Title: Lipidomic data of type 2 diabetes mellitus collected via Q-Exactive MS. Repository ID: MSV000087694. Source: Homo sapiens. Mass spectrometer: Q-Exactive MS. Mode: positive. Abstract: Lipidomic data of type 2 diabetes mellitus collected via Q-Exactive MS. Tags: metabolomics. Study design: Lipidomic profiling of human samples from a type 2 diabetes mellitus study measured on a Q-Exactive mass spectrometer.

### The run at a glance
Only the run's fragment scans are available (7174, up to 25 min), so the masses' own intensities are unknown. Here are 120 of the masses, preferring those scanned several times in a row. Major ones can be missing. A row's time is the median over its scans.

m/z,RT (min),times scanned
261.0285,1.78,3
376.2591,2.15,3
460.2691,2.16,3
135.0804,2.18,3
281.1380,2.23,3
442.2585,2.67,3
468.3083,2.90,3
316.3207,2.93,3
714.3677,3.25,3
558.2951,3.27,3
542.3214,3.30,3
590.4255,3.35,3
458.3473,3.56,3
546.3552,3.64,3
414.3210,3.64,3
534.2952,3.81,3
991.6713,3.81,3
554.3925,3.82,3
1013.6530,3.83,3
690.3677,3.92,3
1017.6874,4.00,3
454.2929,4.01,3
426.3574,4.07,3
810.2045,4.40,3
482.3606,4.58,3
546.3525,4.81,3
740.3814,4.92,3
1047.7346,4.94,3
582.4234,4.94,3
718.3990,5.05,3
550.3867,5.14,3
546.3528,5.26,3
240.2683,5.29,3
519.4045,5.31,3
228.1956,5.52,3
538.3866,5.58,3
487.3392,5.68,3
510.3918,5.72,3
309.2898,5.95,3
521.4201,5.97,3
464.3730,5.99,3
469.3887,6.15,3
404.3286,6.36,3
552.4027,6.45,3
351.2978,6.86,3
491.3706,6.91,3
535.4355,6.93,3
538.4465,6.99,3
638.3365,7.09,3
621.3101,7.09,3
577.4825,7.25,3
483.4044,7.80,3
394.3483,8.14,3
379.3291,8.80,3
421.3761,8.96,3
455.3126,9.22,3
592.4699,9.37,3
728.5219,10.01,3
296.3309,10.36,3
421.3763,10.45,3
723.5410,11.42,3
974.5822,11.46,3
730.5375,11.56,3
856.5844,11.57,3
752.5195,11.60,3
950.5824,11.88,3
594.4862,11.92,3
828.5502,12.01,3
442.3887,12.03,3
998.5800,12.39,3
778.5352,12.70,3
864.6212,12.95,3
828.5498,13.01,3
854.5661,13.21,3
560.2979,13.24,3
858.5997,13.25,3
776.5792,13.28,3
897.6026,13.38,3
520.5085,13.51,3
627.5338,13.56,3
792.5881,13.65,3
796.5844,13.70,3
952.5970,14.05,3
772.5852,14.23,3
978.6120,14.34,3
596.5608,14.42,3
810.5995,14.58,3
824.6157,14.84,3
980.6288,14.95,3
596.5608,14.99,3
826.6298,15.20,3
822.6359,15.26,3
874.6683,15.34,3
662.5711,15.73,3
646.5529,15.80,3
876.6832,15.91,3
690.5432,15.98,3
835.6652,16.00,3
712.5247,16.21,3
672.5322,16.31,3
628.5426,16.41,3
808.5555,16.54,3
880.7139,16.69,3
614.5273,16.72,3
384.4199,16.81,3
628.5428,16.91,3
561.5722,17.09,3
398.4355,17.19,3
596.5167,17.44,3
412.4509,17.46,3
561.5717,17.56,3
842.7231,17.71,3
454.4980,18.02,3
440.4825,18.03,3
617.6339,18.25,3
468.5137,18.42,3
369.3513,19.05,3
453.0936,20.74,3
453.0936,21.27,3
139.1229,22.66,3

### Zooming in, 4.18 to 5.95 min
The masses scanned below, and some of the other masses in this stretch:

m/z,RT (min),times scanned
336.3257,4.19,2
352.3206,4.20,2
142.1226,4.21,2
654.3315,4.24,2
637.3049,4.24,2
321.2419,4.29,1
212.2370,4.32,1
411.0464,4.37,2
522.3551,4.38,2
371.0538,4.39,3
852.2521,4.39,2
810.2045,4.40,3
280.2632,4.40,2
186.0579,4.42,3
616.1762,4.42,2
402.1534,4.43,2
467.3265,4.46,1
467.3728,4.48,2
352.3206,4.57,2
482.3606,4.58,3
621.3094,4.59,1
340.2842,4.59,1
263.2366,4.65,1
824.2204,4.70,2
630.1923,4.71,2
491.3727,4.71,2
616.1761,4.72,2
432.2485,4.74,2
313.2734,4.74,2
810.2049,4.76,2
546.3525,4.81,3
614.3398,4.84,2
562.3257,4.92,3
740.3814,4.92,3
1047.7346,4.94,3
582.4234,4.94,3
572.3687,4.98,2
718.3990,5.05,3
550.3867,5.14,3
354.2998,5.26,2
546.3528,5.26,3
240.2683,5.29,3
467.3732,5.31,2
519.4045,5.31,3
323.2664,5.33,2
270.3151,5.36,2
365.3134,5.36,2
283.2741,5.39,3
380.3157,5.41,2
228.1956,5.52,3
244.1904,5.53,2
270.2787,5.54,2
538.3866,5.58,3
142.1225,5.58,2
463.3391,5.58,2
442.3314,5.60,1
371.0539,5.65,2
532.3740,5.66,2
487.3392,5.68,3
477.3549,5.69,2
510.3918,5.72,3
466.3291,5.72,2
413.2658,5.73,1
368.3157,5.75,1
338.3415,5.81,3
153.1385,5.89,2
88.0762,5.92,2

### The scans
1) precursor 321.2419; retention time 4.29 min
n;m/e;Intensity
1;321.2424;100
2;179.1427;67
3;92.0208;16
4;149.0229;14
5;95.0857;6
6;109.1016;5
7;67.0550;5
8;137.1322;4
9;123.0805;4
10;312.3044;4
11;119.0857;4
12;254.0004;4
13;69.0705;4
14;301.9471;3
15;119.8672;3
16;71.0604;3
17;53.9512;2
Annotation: The ion is C20H33O3+.
Assigned peaks: m/z 321.2424 precursor; m/z 179.1427 C12H19O+; m/z 137.1322 C10H17+; m/z 123.0805 C8H11O+; m/z 119.0857 C9H11+; m/z 109.1016 C8H13+; m/z 95.0857 C7H11+; m/z 69.0705 C5H9+; m/z 67.0550 C5H7+

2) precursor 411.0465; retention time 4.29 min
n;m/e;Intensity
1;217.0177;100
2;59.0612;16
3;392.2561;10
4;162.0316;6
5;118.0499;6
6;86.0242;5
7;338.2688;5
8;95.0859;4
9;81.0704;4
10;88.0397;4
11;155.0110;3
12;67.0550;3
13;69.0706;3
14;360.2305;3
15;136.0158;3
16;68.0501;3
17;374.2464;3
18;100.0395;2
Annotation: Fragments with one fitting formula: 118.0499 C4H8NO3+, 86.0242 C3H4NO2+. Formula: undetermined. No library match.

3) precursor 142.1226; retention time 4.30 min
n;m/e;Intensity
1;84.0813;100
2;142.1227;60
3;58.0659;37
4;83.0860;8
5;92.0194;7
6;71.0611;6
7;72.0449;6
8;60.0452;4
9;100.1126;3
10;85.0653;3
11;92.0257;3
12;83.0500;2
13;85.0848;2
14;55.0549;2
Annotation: Ion C8H16NO+, likely [M+H]+ of C8H15NO; structure open.
Assigned peaks: m/z 142.1227 precursor; m/z 84.0813 C5H10N+ (loss of C3H6O); m/z 83.0860 C6H11+ (loss of C2H5NO); m/z 72.0449 C3H6NO+ (loss of C5H10); m/z 58.0659 C3H8N+ (loss of C5H8O)

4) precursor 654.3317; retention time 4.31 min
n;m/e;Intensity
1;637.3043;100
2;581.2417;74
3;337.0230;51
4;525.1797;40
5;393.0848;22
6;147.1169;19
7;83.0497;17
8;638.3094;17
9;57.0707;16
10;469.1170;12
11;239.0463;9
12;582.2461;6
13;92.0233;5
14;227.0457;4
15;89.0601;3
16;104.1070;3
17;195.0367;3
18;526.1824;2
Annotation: Ion formula probably C33H54NO8P2+.

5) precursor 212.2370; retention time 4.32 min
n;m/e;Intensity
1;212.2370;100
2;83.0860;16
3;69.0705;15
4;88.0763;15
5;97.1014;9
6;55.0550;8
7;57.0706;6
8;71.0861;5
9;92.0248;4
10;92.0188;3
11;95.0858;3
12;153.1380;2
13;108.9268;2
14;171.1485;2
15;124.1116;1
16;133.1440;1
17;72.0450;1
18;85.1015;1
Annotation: The ion is C14H30N+.
Assigned peaks: m/z 212.2370 precursor; m/z 97.1014 C7H13+; m/z 95.0858 C7H11+; m/z 85.1015 C6H13+; m/z 83.0860 C6H11+; m/z 71.0861 C5H11+; m/z 69.0705 C5H9+; m/z 57.0706 C4H9+; m/z 55.0550 C4H7+

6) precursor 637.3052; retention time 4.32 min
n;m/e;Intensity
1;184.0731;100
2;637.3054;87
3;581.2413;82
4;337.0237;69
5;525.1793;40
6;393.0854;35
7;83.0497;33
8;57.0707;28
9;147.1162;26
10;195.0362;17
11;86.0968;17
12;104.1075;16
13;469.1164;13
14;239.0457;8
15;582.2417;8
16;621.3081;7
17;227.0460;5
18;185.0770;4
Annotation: Fragments with one fitting formula: 104.1075 C5H14NO+, 86.0968 C5H12N+, 83.0497 C5H7O+. Possible markers: 104.1075 (choline). Formula: undetermined. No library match.

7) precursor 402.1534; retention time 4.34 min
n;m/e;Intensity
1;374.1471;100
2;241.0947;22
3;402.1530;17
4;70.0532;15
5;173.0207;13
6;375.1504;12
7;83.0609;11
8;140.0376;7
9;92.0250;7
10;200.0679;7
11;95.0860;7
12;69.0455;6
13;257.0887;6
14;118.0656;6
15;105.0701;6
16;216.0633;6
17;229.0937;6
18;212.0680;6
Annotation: Fragments with one fitting formula: 118.0656 C8H8N+, 105.0701 C8H9+, 95.0860 C7H11+, 92.0250 C4H2N3+, 83.0609 C4H7N2+. Formula: undetermined. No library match.

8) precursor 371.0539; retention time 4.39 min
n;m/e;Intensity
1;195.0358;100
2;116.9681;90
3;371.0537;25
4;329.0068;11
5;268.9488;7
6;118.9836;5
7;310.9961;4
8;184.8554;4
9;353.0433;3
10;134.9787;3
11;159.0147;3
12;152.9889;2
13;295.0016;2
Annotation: Reads as metal adduct ion.

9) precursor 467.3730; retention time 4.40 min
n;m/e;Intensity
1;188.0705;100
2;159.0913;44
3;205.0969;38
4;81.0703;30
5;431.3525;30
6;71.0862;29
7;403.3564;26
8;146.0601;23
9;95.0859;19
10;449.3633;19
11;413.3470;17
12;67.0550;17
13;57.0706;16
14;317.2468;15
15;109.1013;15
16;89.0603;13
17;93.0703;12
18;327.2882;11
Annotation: Ion formula probably C28H51O5+. A better scan would help confirm this.

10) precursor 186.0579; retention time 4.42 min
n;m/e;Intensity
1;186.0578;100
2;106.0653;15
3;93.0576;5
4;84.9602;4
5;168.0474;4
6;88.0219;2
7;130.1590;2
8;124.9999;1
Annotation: Ion formula probably C8H12NO2S+.
Assigned peaks: m/z 186.0578 precursor; m/z 168.0474 C8H10NOS+ (loss of H2O); m/z 106.0653 C7H8N+ (loss of CH4O2S); m/z 93.0576 C6H7N+•; m/z 88.0219 C3H6NS+ (loss of C5H6O2)

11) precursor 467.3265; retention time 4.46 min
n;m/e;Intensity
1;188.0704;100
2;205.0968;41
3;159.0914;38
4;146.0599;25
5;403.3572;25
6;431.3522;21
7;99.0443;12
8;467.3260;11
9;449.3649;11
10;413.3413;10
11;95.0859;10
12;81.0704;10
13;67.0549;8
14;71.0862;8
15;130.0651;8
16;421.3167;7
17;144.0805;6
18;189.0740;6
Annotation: Ion C29H43N2O3+, likely [M+H]+ of C29H42N2O3; structure open.
Assigned peaks: m/z 467.3260 precursor; m/z 205.0968 C11H13N2O2+; m/z 188.0704 C11H10NO2+; m/z 159.0914 C10H11N2+; m/z 146.0599 C9H8NO+; m/z 144.0805 C10H10N+; m/z 130.0651 C9H8N+; m/z 99.0443 C5H7O2+; m/z 95.0859 C7H11+; m/z 81.0704 C6H9+; m/z 71.0862 C5H11+; m/z 67.0549 C5H7+

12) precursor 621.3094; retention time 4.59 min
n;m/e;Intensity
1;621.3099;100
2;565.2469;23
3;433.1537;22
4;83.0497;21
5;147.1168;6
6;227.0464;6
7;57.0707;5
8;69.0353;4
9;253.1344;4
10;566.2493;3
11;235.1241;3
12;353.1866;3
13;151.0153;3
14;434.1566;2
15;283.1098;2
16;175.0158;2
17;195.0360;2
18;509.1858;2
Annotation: Ion formula probably C33H51O7P2+.
Assigned peaks: m/z 621.3099 precursor; m/z 509.1858 C25H35O7P2+; m/z 433.1537 C19H31O7P2+; m/z 283.1098 C14H20O4P+; m/z 227.0464 C10H12O4P+; m/z 175.0158 C6H8O4P+; m/z 151.0153 C4H8O4P+; m/z 147.1168 C11H15+; m/z 83.0497 C5H7O+; m/z 57.0707 C4H9+

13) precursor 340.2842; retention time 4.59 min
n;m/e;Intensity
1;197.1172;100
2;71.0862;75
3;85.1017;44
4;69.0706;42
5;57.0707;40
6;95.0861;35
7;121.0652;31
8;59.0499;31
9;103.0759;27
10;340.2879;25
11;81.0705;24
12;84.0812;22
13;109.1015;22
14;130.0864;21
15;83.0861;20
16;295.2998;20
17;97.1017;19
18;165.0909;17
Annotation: The ion is C20H38NO3+.
Assigned peaks: m/z 340.2879 precursor; m/z 197.1172 C11H17O3+; m/z 165.0909 C10H13O2+; m/z 121.0652 C8H9O+; m/z 109.1015 C8H13+; m/z 103.0759 C5H11O2+; m/z 97.1017 C7H13+; m/z 95.0861 C7H11+; m/z 85.1017 C6H13+; m/z 83.0861 C6H11+; m/z 81.0705 C6H9+; m/z 71.0862 C5H11+; m/z 69.0706 C5H9+; m/z 59.0499 C3H7O+; m/z 57.0707 C4H9+

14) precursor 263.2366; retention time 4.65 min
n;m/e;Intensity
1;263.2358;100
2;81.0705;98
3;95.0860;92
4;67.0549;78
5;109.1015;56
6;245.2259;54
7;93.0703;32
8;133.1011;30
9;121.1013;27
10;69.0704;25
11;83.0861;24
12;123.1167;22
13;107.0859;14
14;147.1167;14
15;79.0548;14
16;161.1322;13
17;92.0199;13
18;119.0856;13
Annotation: Putatively 2,4,6-Tri-tert-butylphenol (C18H30O, [M+H]+): CC(C)(C)c1cc(C(C)(C)C)c(O)c(C(C)(C)C)c1.
Assigned peaks: m/z 263.2358 precursor; m/z 161.1322 C12H17+; m/z 147.1167 C11H15+; m/z 133.1011 C10H13+; m/z 123.1167 C9H15+; m/z 121.1013 C9H13+; m/z 119.0856 C9H11+; m/z 109.1015 C8H13+; m/z 107.0859 C8H11+; m/z 95.0860 C7H11+; m/z 93.0703 C7H9+; m/z 83.0861 C6H11+; m/z 81.0705 C6H9+; m/z 79.0548 C6H7+; m/z 69.0704 C5H9+; m/z 67.0549 C5H7+

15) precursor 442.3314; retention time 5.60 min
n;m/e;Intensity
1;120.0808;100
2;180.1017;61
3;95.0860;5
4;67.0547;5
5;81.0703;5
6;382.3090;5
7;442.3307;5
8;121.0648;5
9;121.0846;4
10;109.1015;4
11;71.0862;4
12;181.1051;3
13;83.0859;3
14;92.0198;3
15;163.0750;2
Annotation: Ion C28H44NO3+, likely [M+H]+ of C28H43NO3; structure open.
Possible structures for C28H43NO3 [M+H]+ (probability): 0.12 CCCCCCCCCCCCCC=CC=CC(=O)NC(Cc1ccccc1)C(=O)OC (in silico); 0.88 something else
Assigned peaks: m/z 442.3307 precursor; m/z 180.1017 C10H14NO2+; m/z 121.0648 C8H9O+; m/z 120.0808 C8H10N+; m/z 95.0860 C7H11+; m/z 81.0703 C6H9+; m/z 67.0547 C5H7+

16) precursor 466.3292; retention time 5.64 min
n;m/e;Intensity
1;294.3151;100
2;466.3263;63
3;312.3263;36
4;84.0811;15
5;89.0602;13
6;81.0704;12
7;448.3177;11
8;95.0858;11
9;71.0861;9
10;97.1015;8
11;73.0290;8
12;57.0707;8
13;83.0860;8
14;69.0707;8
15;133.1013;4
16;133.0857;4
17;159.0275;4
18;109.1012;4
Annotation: Fragments with one fitting formula: 97.1015 C7H13+, 95.0858 C7H11+, 89.0602 C4H9O2+, 84.0811 C5H10N+, 83.0860 C6H11+, 81.0704 C6H9+, 73.0290 C3H5O2+, 71.0861 C5H11+. Possible markers: 84.0811 (lysine or pipecolate immonium). Formula: undetermined. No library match.

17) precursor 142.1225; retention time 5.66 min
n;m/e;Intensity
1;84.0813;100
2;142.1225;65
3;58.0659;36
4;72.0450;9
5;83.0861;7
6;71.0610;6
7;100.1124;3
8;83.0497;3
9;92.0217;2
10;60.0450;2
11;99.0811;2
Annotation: Ion C8H16NO+, likely [M+H]+ of C8H15NO; structure open.
Assigned peaks: m/z 142.1225 precursor; m/z 84.0813 C5H10N+ (loss of C3H6O); m/z 83.0861 C6H11+ (loss of C2H5NO); m/z 72.0450 C3H6NO+ (loss of C5H10); m/z 58.0659 C3H8N+ (loss of C5H8O)

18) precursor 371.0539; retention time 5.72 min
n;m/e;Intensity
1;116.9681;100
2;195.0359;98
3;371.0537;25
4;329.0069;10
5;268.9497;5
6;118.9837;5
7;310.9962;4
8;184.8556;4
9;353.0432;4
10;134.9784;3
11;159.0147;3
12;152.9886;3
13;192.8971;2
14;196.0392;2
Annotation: Reads as metal adduct ion.

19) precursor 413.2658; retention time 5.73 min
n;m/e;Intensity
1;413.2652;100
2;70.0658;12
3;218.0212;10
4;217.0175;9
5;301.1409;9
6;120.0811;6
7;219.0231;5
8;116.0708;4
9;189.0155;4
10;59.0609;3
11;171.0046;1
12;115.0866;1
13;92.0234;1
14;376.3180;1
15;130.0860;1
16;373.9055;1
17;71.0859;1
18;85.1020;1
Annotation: Fragments with one fitting formula: 120.0811 C8H10N+, 116.0708 C5H10NO2+, 115.0866 C5H11N2O+, 71.0859 C5H11+, 70.0658 C4H8N+, 59.0609 C2H7N2+. Possible markers: 120.0811 (phenylalanine immonium), 70.0658 (proline immonium). Formula: undetermined. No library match.

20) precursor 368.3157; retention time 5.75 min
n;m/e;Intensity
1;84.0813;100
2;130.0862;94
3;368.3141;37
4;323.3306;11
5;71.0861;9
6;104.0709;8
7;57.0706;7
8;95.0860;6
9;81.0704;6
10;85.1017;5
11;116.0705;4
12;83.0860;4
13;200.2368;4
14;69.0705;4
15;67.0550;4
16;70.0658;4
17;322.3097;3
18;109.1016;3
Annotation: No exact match. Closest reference: Leu-C16:0, CCCCCCCCCCCCCCCC(=O)NC(CC(C)C)C(=O)O ([M+H]+ 370.3316), shifted by -2.0157 (-H2). Ion C22H42NO3+, neutral C22H41NO3. The formula is firmer than the structure.
Assigned peaks: m/z 368.3141 precursor; m/z 130.0862 C6H12NO2+; m/z 109.1016 C8H13+; m/z 95.0860 C7H11+; m/z 85.1017 C6H13+; m/z 84.0813 C5H10N+; m/z 83.0860 C6H11+; m/z 81.0704 C6H9+; m/z 71.0861 C5H11+; m/z 69.0705 C5H9+; m/z 67.0550 C5H7+; m/z 57.0706 C4H9+

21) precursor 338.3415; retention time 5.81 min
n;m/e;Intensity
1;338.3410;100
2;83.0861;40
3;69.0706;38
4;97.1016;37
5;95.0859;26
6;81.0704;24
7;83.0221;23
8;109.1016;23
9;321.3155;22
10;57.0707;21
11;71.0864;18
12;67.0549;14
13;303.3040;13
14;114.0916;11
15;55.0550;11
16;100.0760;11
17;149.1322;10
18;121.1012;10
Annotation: Ion C22H44NO+, likely [M+H]+ of C22H43NO; structure open.
Assigned peaks: m/z 338.3410 precursor; m/z 321.3155 C22H41O+ (loss of NH3); m/z 149.1322 C11H17+; m/z 121.1012 C9H13+; m/z 114.0916 C6H12NO+; m/z 109.1016 C8H13+; m/z 100.0760 C5H10NO+; m/z 97.1016 C7H13+; m/z 95.0859 C7H11+; m/z 83.0861 C6H11+; m/z 81.0704 C6H9+; m/z 71.0864 C5H11+; m/z 69.0706 C5H9+; m/z 67.0549 C5H7+; m/z 57.0707 C4H9+; m/z 55.0550 C4H7+

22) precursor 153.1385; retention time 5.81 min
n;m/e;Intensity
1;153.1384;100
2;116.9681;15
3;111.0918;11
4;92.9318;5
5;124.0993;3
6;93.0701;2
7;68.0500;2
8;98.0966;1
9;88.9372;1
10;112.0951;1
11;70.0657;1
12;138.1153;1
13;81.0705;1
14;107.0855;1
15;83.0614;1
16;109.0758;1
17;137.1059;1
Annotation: The ion is C9H17N2+.

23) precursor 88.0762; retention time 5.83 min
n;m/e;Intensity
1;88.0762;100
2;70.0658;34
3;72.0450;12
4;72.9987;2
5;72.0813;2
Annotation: Ion C4H10NO+, likely [M+H]+ of C4H9NO; structure open.
Assigned peaks: m/z 88.0762 precursor; m/z 72.0450 C3H6NO+ (loss of CH4); m/z 70.0658 C4H8N+ (loss of H2O)

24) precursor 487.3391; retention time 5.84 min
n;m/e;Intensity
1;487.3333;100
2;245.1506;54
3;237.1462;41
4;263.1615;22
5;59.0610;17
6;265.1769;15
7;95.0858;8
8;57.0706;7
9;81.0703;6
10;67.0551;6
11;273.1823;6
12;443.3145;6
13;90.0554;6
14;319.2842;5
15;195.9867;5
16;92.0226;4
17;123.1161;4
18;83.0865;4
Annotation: Fragments with one fitting formula: 95.0858 C7H11+, 90.0554 C3H8NO2+, 81.0703 C6H9+, 59.0610 C2H7N2+. Formula: undetermined. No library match.

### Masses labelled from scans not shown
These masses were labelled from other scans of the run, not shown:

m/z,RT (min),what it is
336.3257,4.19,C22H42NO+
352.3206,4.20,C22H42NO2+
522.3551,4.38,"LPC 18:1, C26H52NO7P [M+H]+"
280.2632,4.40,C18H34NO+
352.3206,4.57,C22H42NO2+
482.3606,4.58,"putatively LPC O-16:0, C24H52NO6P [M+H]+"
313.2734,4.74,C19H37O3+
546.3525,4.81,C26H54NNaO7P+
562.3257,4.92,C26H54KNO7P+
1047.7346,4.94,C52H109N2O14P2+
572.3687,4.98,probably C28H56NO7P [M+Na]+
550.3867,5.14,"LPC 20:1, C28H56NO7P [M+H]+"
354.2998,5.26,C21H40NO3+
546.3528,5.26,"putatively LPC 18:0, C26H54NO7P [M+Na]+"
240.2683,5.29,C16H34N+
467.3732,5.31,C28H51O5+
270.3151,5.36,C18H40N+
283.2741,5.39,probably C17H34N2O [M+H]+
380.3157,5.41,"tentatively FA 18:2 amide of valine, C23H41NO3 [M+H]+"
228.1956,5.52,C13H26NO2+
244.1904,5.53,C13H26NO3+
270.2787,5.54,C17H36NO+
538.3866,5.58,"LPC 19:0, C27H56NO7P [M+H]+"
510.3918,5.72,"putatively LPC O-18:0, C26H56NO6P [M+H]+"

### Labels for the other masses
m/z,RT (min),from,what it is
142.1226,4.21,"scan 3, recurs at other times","probably C8H15NO [M+H]+ (perhaps background, or a peak's tail)"
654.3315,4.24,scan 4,tentatively C33H54NO8P2+
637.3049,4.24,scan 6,no label
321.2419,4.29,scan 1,C20H33O3+
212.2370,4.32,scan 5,C14H30N+
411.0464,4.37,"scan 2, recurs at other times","no label (perhaps background, or a peak's tail)"
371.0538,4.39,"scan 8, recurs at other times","probably a metal adduct ion (perhaps background, or a peak's tail)"
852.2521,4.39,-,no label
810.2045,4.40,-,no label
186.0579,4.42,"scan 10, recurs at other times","tentatively C8H12NO2S+ (perhaps background, or a peak's tail)"
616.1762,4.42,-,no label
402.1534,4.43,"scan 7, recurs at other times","no label (perhaps background, or a peak's tail)"
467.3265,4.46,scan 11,probably C29H42N2O3 [M+H]+
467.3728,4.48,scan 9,tentatively C28H51O5+
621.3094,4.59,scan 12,tentatively C33H51O7P2+
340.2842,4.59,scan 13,C20H38NO3+
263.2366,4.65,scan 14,"putatively 2,4,6-Tri-tert-butylphenol, C18H30O [M+H]+, usually a lab contaminant"
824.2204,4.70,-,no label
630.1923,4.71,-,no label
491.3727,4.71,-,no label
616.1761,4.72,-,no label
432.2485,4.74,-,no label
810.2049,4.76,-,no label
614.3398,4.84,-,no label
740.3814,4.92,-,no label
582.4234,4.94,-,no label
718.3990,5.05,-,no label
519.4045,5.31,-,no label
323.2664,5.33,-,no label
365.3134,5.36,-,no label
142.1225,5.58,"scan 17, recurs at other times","probably C8H15NO [M+H]+ (perhaps background, or a peak's tail)"
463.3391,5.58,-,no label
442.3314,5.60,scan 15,probably C28H43NO3 [M+H]+
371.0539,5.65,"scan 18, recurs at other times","probably a metal adduct ion (perhaps background, or a peak's tail)"
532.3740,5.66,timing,probably [M+Na]+ of the molecule that gives 510.3918 (putatively LPC O-18:0)
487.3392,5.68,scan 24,no label
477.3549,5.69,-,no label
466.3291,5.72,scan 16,no label
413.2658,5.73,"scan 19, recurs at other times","no label (perhaps background, or a peak's tail)"
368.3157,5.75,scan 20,probably C22H41NO3 [M+H]+
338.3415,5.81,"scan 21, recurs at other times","probably C22H43NO [M+H]+ (perhaps background, or a peak's tail)"
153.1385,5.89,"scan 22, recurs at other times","probably C9H17N2+ (perhaps background, or a peak's tail)"
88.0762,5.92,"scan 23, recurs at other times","probably C4H9NO [M+H]+ (perhaps background, or a peak's tail)"

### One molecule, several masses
- At 5.72 min, 2 masses probably come from one molecule, putatively LPC O-18:0 (C26H56NO6P): 510.3918 [M+H]+ and 532.3740 [M+Na]+.